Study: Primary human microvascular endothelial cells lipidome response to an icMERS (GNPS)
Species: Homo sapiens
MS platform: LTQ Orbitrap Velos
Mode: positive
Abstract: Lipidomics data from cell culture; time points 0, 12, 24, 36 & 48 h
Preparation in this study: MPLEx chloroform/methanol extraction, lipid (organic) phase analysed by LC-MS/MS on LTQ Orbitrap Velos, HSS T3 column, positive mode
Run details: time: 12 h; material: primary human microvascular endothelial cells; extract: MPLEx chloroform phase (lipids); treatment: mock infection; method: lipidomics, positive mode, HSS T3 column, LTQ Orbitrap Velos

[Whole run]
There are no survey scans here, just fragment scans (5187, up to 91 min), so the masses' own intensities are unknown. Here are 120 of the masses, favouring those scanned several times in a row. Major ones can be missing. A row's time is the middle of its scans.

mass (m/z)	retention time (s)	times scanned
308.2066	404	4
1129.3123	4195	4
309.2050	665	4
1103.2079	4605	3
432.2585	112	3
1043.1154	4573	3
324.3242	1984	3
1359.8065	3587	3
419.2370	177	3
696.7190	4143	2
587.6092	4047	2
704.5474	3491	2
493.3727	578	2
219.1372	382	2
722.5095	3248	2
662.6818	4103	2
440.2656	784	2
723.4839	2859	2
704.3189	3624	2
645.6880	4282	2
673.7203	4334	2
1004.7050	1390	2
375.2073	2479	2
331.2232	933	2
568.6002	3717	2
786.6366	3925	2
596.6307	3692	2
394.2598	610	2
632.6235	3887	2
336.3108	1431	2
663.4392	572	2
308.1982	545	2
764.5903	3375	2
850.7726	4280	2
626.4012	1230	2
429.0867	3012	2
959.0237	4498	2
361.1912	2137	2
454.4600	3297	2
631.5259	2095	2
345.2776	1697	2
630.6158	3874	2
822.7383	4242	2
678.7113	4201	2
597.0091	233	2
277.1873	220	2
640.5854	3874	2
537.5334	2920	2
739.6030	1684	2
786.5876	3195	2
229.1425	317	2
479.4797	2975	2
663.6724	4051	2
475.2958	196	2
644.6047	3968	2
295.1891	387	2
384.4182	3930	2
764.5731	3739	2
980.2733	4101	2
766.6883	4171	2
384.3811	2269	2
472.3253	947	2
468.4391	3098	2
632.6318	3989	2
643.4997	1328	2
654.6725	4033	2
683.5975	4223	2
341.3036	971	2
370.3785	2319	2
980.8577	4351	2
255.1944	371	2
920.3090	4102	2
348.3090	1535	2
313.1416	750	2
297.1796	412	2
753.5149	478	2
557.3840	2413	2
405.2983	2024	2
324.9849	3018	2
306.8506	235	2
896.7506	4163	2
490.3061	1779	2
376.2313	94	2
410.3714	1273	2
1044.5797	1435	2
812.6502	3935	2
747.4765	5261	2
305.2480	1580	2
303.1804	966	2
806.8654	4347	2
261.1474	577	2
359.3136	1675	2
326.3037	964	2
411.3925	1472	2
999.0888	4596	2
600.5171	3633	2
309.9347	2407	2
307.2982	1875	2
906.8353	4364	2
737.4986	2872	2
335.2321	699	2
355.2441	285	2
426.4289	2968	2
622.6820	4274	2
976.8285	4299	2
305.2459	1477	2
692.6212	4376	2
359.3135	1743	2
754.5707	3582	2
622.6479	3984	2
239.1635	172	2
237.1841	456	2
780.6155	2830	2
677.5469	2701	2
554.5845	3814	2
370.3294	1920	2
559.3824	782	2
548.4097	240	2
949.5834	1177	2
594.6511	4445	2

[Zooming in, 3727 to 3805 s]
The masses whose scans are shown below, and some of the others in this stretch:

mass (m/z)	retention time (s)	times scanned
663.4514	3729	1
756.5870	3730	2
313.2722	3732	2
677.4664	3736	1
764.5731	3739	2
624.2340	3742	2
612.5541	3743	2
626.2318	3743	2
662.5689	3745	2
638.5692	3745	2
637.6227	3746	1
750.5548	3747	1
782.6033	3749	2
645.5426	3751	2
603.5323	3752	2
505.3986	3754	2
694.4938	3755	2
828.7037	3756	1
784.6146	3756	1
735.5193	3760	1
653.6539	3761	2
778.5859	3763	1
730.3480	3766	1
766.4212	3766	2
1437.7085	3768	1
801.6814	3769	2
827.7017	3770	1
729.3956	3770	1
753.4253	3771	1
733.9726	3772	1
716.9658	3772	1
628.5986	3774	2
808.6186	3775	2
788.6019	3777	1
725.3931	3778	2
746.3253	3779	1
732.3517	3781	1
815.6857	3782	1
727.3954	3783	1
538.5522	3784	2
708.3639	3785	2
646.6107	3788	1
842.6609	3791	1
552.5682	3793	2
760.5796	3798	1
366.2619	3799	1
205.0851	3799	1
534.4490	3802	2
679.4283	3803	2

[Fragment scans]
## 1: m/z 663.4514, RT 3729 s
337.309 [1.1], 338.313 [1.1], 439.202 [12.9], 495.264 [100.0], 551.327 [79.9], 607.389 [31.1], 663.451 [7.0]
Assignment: Precursor loses C4H8 to 607.389. [M+H]+ of C42H63O4P; probably Tris(2,4-di-tert-butylphenyl)phosphate, CC(C)(C)c1ccc(OP(=O)(Oc2ccc(C(C)(C)C)cc2C(C)(C)C)Oc2ccc(C(C)(C)C)cc2C(C)(C)C)c(C(C)(C)C)c1 or a near isomer. Estimated probability 0.75. Likely class: Organic phosphoric acids and derivatives.
Chance of each structure for C42H63O4P [M+H]+: Tris(2,4-di-tert-butylphenyl)phosphate, CC(C)(C)c1ccc(OP(=O)(Oc2ccc(C(C)(C)C)cc2C(C)(C)C)Oc2ccc(C(C)(C)C)cc2C(C)(C)C)c(C(C)(C)C)c1, p=40%; tris(3,5-ditert-butylphenyl) phosphate, CC(C)(C)c1cc(OP(=O)(Oc2cc(C(C)(C)C)cc(C(C)(C)C)c2)Oc2cc(C(C)(C)C)cc(C(C)(C)C)c2)cc(C(C)(C)C)c1, p=4%; none of these, p=56%

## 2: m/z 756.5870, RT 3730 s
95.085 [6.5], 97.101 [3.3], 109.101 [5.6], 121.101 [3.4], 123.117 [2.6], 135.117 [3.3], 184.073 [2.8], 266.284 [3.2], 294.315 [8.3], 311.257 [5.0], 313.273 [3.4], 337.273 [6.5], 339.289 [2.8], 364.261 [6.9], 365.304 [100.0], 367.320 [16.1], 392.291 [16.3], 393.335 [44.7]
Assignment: The ion is C43H83NO7P+. Estimated probability 1.00. Likely class: Glycerophospholipids.

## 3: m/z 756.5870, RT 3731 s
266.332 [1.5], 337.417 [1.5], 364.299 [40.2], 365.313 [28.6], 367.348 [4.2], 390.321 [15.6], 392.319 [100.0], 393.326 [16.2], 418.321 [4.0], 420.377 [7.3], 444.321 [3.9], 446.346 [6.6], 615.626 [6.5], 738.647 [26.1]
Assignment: A weak lead: PE O-38:3, C43H82NO7P, [M+H]+. Estimated probability 0.68.

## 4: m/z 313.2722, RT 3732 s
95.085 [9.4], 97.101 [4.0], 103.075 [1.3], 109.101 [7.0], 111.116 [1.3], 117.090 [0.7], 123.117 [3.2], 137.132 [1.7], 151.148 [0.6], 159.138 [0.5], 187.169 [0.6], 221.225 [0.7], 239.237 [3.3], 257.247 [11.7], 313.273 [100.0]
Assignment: The ion is C19H37O3+. Estimated probability 1.00. Likely class: Glycerolipids.

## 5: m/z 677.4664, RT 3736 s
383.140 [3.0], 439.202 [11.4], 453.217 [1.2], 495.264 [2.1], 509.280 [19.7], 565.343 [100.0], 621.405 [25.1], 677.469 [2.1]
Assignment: Precursor loses C4H8 to 621.405. Assigned ions: 621.405 C39H58O4P+, 565.343 C35H50O4P+. Best ion formula, uncertain: C43H66O4P+. Estimated probability 0.52.

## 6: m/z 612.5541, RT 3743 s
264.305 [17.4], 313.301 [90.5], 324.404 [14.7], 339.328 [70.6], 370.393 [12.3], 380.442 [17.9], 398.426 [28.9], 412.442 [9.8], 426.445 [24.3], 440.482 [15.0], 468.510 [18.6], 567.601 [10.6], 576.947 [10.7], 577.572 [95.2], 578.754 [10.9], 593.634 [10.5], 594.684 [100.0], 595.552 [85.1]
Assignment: Best ion formula, uncertain: C37H74NO5+. This scan alone may not settle the call. Much of the strong signal is not assigned to this ion.

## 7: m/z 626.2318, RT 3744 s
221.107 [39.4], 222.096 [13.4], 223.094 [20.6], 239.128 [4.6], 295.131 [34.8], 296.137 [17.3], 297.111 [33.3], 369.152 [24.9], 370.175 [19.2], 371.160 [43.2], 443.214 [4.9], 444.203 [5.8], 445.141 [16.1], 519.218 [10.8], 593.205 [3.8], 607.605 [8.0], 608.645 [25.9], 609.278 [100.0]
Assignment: Reads as siloxane background ion. This scan alone may not settle the call. Estimated probability 0.93.

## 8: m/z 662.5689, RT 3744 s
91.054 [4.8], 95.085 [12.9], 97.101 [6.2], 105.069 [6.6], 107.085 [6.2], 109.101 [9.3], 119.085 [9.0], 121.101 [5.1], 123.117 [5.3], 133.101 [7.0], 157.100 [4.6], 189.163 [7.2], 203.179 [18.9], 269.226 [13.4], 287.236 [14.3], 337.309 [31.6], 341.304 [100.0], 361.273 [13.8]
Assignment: Tentative: DG 18:0_20:4 (C41H72O5, [M+NH4]+). Class: diacylglycerol.

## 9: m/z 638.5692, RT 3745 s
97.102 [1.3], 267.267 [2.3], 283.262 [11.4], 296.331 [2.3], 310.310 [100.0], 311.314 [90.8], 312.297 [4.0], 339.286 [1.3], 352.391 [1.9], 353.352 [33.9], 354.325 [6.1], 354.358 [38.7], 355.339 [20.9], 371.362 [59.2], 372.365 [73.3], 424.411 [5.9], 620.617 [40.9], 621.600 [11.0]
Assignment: Best ion formula, uncertain: C39H76NO5+.

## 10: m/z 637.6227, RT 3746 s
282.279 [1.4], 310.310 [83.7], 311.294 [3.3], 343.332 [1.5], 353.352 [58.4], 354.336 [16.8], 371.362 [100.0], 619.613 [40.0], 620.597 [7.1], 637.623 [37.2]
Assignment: Peaks explained: 620.597 C40H78NO3+, 619.613 C40H79N2O2+, 371.362 C22H47N2O2+, 354.336 C22H44NO2+, 353.352 C22H45N2O+, 310.310 C20H40NO+. Ion C40H81N2O3+, likely [M+H]+ of C40H80N2O3; structure open. Estimated probability 1.00. Likely class: Fatty Acyls.
Chance of each structure for C40H80N2O3 [M+H]+: CCCCCCCCCCCCCCCCCC(=O)NCCN(CCO)C(=O)CCCCCCCCCCCCCCCCC, p=45%; CCCCCCCCCCCCCCCCCC(=O)OCCN(CCN)C(=O)CCCCCCCCCCCCCCCCC (in silico), p=8%; none of these, p=47%

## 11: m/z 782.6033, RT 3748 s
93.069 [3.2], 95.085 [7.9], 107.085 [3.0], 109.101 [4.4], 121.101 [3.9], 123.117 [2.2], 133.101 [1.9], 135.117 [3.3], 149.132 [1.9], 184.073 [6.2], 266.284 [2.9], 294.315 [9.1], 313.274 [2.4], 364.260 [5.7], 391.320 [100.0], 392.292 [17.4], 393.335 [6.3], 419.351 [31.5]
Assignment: The ion is C45H85NO7P+. Estimated probability 1.00.

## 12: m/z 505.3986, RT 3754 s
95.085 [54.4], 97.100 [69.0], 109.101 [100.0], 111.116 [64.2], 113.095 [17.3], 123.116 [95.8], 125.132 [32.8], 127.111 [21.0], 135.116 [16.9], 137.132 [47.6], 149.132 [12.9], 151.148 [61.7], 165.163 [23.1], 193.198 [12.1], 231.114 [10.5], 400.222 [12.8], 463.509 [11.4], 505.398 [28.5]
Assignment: By mass alone: 151.148 C11H19+, 123.116 C9H15+, 111.116 C8H15+, 109.101 C8H13+, 97.100 C7H13+. Tentative formulas, best first: C30H53N2O4+ 0.84. The first would be C30H52N2O4 as [M+H]+.

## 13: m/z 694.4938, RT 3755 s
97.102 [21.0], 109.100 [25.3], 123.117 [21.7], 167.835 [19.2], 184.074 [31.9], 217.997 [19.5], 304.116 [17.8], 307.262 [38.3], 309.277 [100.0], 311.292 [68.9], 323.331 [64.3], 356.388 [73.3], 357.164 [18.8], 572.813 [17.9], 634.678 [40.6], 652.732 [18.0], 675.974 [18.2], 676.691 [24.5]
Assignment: By mass alone: 123.117 C9H15+, 109.100 C8H13+, 97.102 C7H13+.

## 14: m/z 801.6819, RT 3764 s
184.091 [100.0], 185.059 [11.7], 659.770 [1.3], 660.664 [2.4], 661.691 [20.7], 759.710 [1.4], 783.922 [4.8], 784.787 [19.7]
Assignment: Best ion formula, uncertain: C46H94N2O6P+. Much of the strong signal is not assigned to this ion.

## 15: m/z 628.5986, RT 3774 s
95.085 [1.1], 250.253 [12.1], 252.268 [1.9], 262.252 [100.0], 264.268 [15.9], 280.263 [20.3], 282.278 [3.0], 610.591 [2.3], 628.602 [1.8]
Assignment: Assigned ions: 280.263 C18H34NO+, 264.268 C18H34N+, 262.252 C18H32N+, 250.253 C17H32N+. The ion is C42H78NO2+. Estimated probability 1.00.

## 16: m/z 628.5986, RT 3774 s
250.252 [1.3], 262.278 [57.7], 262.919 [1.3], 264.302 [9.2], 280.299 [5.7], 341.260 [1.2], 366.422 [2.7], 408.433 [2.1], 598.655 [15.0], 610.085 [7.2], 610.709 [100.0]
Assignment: The ion is C42H78NO2+. This scan alone may not settle the call. Much of the strong signal is not assigned to this ion.

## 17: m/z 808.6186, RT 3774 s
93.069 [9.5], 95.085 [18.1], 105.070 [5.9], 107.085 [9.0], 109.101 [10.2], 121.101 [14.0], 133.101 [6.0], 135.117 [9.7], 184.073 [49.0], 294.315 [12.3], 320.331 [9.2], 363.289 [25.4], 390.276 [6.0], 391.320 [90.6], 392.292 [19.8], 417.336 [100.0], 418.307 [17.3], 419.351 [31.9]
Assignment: Fragment formulas: 417.336 C27H45O3+, 391.320 C25H43O3+. The ion is C47H87NO7P+. Estimated probability 0.98. Likely class: Glycerophospholipids.

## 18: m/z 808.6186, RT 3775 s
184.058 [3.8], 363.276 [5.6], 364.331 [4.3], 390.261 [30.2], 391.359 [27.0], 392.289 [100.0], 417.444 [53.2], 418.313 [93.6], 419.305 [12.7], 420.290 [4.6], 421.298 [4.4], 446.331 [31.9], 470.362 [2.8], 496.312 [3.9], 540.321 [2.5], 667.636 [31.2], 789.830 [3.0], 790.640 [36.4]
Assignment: Assigned product ions: 667.636 C46H83O2+, 420.290 C28H38NO2+, 417.444 C30H57+, 390.261 C23H36NO4+. Best ion formula, uncertain: C47H87NO7P+.

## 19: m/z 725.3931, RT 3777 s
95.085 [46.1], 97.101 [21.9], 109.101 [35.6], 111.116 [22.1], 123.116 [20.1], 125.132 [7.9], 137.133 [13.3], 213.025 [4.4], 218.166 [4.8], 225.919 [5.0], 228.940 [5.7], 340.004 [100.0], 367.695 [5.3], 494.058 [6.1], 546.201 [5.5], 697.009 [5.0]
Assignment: By mass alone: 123.116 C9H15+, 111.116 C8H15+, 109.101 C8H13+, 97.101 C7H13+, 95.085 C7H11+.

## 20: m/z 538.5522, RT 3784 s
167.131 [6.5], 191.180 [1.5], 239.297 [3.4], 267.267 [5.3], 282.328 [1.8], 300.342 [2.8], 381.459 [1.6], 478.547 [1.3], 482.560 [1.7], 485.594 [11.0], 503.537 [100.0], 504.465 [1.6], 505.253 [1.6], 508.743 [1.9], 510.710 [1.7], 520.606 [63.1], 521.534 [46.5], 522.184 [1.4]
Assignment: Reads as inorganic or metal-containing ion. Estimated probability 0.80.

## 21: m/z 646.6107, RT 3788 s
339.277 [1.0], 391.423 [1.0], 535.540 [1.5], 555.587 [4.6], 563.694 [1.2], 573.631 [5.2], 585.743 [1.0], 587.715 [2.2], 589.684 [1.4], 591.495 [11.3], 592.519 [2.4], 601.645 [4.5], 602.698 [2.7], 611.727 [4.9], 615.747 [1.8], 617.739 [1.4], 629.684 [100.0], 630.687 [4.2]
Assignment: Reads as inorganic or metal-containing ion. Estimated probability 0.65.

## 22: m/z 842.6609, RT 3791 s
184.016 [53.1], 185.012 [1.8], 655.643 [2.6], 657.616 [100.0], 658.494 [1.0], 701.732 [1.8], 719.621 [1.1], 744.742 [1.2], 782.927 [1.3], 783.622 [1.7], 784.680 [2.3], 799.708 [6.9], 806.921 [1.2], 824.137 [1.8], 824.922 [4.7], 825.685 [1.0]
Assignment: Ion C48H93NO8P+, likely [M+H]+ of C48H92NO8P; structure open. This scan alone may not settle the call. Estimated probability 0.71.

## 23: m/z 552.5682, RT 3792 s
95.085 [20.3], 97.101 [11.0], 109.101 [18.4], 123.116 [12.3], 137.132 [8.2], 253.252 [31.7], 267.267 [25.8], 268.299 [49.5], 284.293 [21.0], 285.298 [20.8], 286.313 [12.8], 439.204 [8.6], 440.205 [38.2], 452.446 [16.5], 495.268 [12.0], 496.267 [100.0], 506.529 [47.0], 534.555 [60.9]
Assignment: Precursor loses C2H6O to 506.529. Peaks explained: 506.529 C34H68NO+, 284.293 C18H38NO+, 268.299 C18H38N+, 267.267 C18H35O+, 253.252 C17H33O+, 95.085 C7H11+. Best ion formula, uncertain: C36H74NO2+. Estimated probability 0.66.

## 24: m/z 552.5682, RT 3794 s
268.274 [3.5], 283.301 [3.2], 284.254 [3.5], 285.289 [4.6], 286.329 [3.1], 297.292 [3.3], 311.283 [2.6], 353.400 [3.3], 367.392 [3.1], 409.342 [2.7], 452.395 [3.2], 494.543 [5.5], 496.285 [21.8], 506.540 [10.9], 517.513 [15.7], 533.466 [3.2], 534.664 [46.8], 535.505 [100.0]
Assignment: Best ion formula, uncertain: C36H74NO2+. This scan alone may not settle the call. Much of the strong signal is not assigned to this ion.

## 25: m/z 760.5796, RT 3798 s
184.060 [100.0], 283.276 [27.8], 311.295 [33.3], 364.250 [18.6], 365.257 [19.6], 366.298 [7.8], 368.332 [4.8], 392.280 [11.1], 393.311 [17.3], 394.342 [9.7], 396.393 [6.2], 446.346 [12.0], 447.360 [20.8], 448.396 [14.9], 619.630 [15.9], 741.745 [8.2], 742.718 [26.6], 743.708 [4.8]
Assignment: Best ion formula, uncertain: C42H83NO8P+. Estimated probability 0.58.

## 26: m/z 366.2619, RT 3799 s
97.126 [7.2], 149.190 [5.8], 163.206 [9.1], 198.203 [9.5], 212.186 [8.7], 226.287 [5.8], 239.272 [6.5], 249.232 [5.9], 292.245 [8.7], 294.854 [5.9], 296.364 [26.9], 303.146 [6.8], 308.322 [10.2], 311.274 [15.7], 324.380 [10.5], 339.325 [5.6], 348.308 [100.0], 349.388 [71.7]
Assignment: Best ion formula, uncertain: C21H36NO4+. This scan alone may not settle the call.

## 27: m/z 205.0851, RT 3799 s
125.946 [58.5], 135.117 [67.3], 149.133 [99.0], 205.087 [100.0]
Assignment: Best ion formula, uncertain: C12H13O3+. This scan alone may not settle the call.

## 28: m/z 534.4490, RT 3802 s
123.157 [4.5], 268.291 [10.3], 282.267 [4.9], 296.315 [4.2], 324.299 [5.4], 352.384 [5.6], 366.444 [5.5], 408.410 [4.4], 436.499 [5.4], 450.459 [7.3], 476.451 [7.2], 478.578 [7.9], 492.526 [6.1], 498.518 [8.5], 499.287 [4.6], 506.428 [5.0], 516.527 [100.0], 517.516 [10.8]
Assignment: The ion is C33H60NO4+. This scan alone may not settle the call.

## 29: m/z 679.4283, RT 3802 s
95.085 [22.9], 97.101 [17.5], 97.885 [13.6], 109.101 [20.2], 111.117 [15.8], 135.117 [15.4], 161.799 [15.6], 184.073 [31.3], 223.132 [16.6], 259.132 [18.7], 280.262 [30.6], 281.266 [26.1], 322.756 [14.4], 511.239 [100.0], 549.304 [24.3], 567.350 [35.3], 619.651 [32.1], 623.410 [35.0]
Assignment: By mass alone: 135.117 C10H15+, 111.117 C8H15+, 109.101 C8H13+, 97.101 C7H13+, 95.085 C7H11+.

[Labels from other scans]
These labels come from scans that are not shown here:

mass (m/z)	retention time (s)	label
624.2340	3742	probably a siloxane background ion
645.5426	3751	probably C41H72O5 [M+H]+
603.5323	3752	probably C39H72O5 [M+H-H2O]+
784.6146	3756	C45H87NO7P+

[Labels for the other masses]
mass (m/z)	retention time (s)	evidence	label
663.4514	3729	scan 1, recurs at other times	likely Tris(2,4-di-tert-butylphenyl)phosphate or an isomer, C42H63O4P [M+H]+, usually a lab contaminant (perhaps background, or a peak's tail)
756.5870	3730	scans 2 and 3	tentatively PE O-38:3, C43H82NO7P [M+H]+
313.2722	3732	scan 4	C19H37O3+
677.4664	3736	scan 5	tentatively C43H66O4P+
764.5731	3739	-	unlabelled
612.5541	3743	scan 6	tentatively C37H74NO5+ (the spectrum may be mixed)
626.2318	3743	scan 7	probably a siloxane background ion
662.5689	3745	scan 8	tentatively DG 18:0_20:4 or an isomer, C41H72O5 [M+NH4]+
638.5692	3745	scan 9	tentatively C39H76NO5+
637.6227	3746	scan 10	probably C40H80N2O3 [M+H]+
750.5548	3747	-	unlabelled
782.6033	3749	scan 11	C45H85NO7P+
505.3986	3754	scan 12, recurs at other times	unlabelled (perhaps background, or a peak's tail)
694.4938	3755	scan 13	unlabelled
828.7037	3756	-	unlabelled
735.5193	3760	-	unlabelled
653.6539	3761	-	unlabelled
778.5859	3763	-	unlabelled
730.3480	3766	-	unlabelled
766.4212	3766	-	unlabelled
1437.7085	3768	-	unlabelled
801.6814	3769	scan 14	tentatively C46H94N2O6P+ (the spectrum may be mixed)
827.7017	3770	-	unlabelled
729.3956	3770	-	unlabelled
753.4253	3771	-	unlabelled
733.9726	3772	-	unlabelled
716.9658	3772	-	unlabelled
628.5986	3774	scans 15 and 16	C42H78NO2+
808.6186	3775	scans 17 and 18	C47H87NO7P+
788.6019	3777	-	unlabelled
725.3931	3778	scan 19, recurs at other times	unlabelled (perhaps background, or a peak's tail)
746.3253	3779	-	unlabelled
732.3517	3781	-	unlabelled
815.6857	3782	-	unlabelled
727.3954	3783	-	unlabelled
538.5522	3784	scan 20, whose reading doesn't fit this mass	unlabelled
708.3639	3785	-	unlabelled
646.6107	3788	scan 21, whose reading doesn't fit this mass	unlabelled
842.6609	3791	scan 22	probably C48H92NO8P [M+H]+
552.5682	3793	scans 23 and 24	tentatively C36H74NO2+
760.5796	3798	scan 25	tentatively C42H83NO8P+
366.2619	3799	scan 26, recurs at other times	tentatively C21H36NO4+ (perhaps background, or a peak's tail)
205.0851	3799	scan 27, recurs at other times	tentatively C12H13O3+ (perhaps background, or a peak's tail)
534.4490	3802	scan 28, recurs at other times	probably C33H60NO4+ (perhaps background, or a peak's tail)
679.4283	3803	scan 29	unlabelled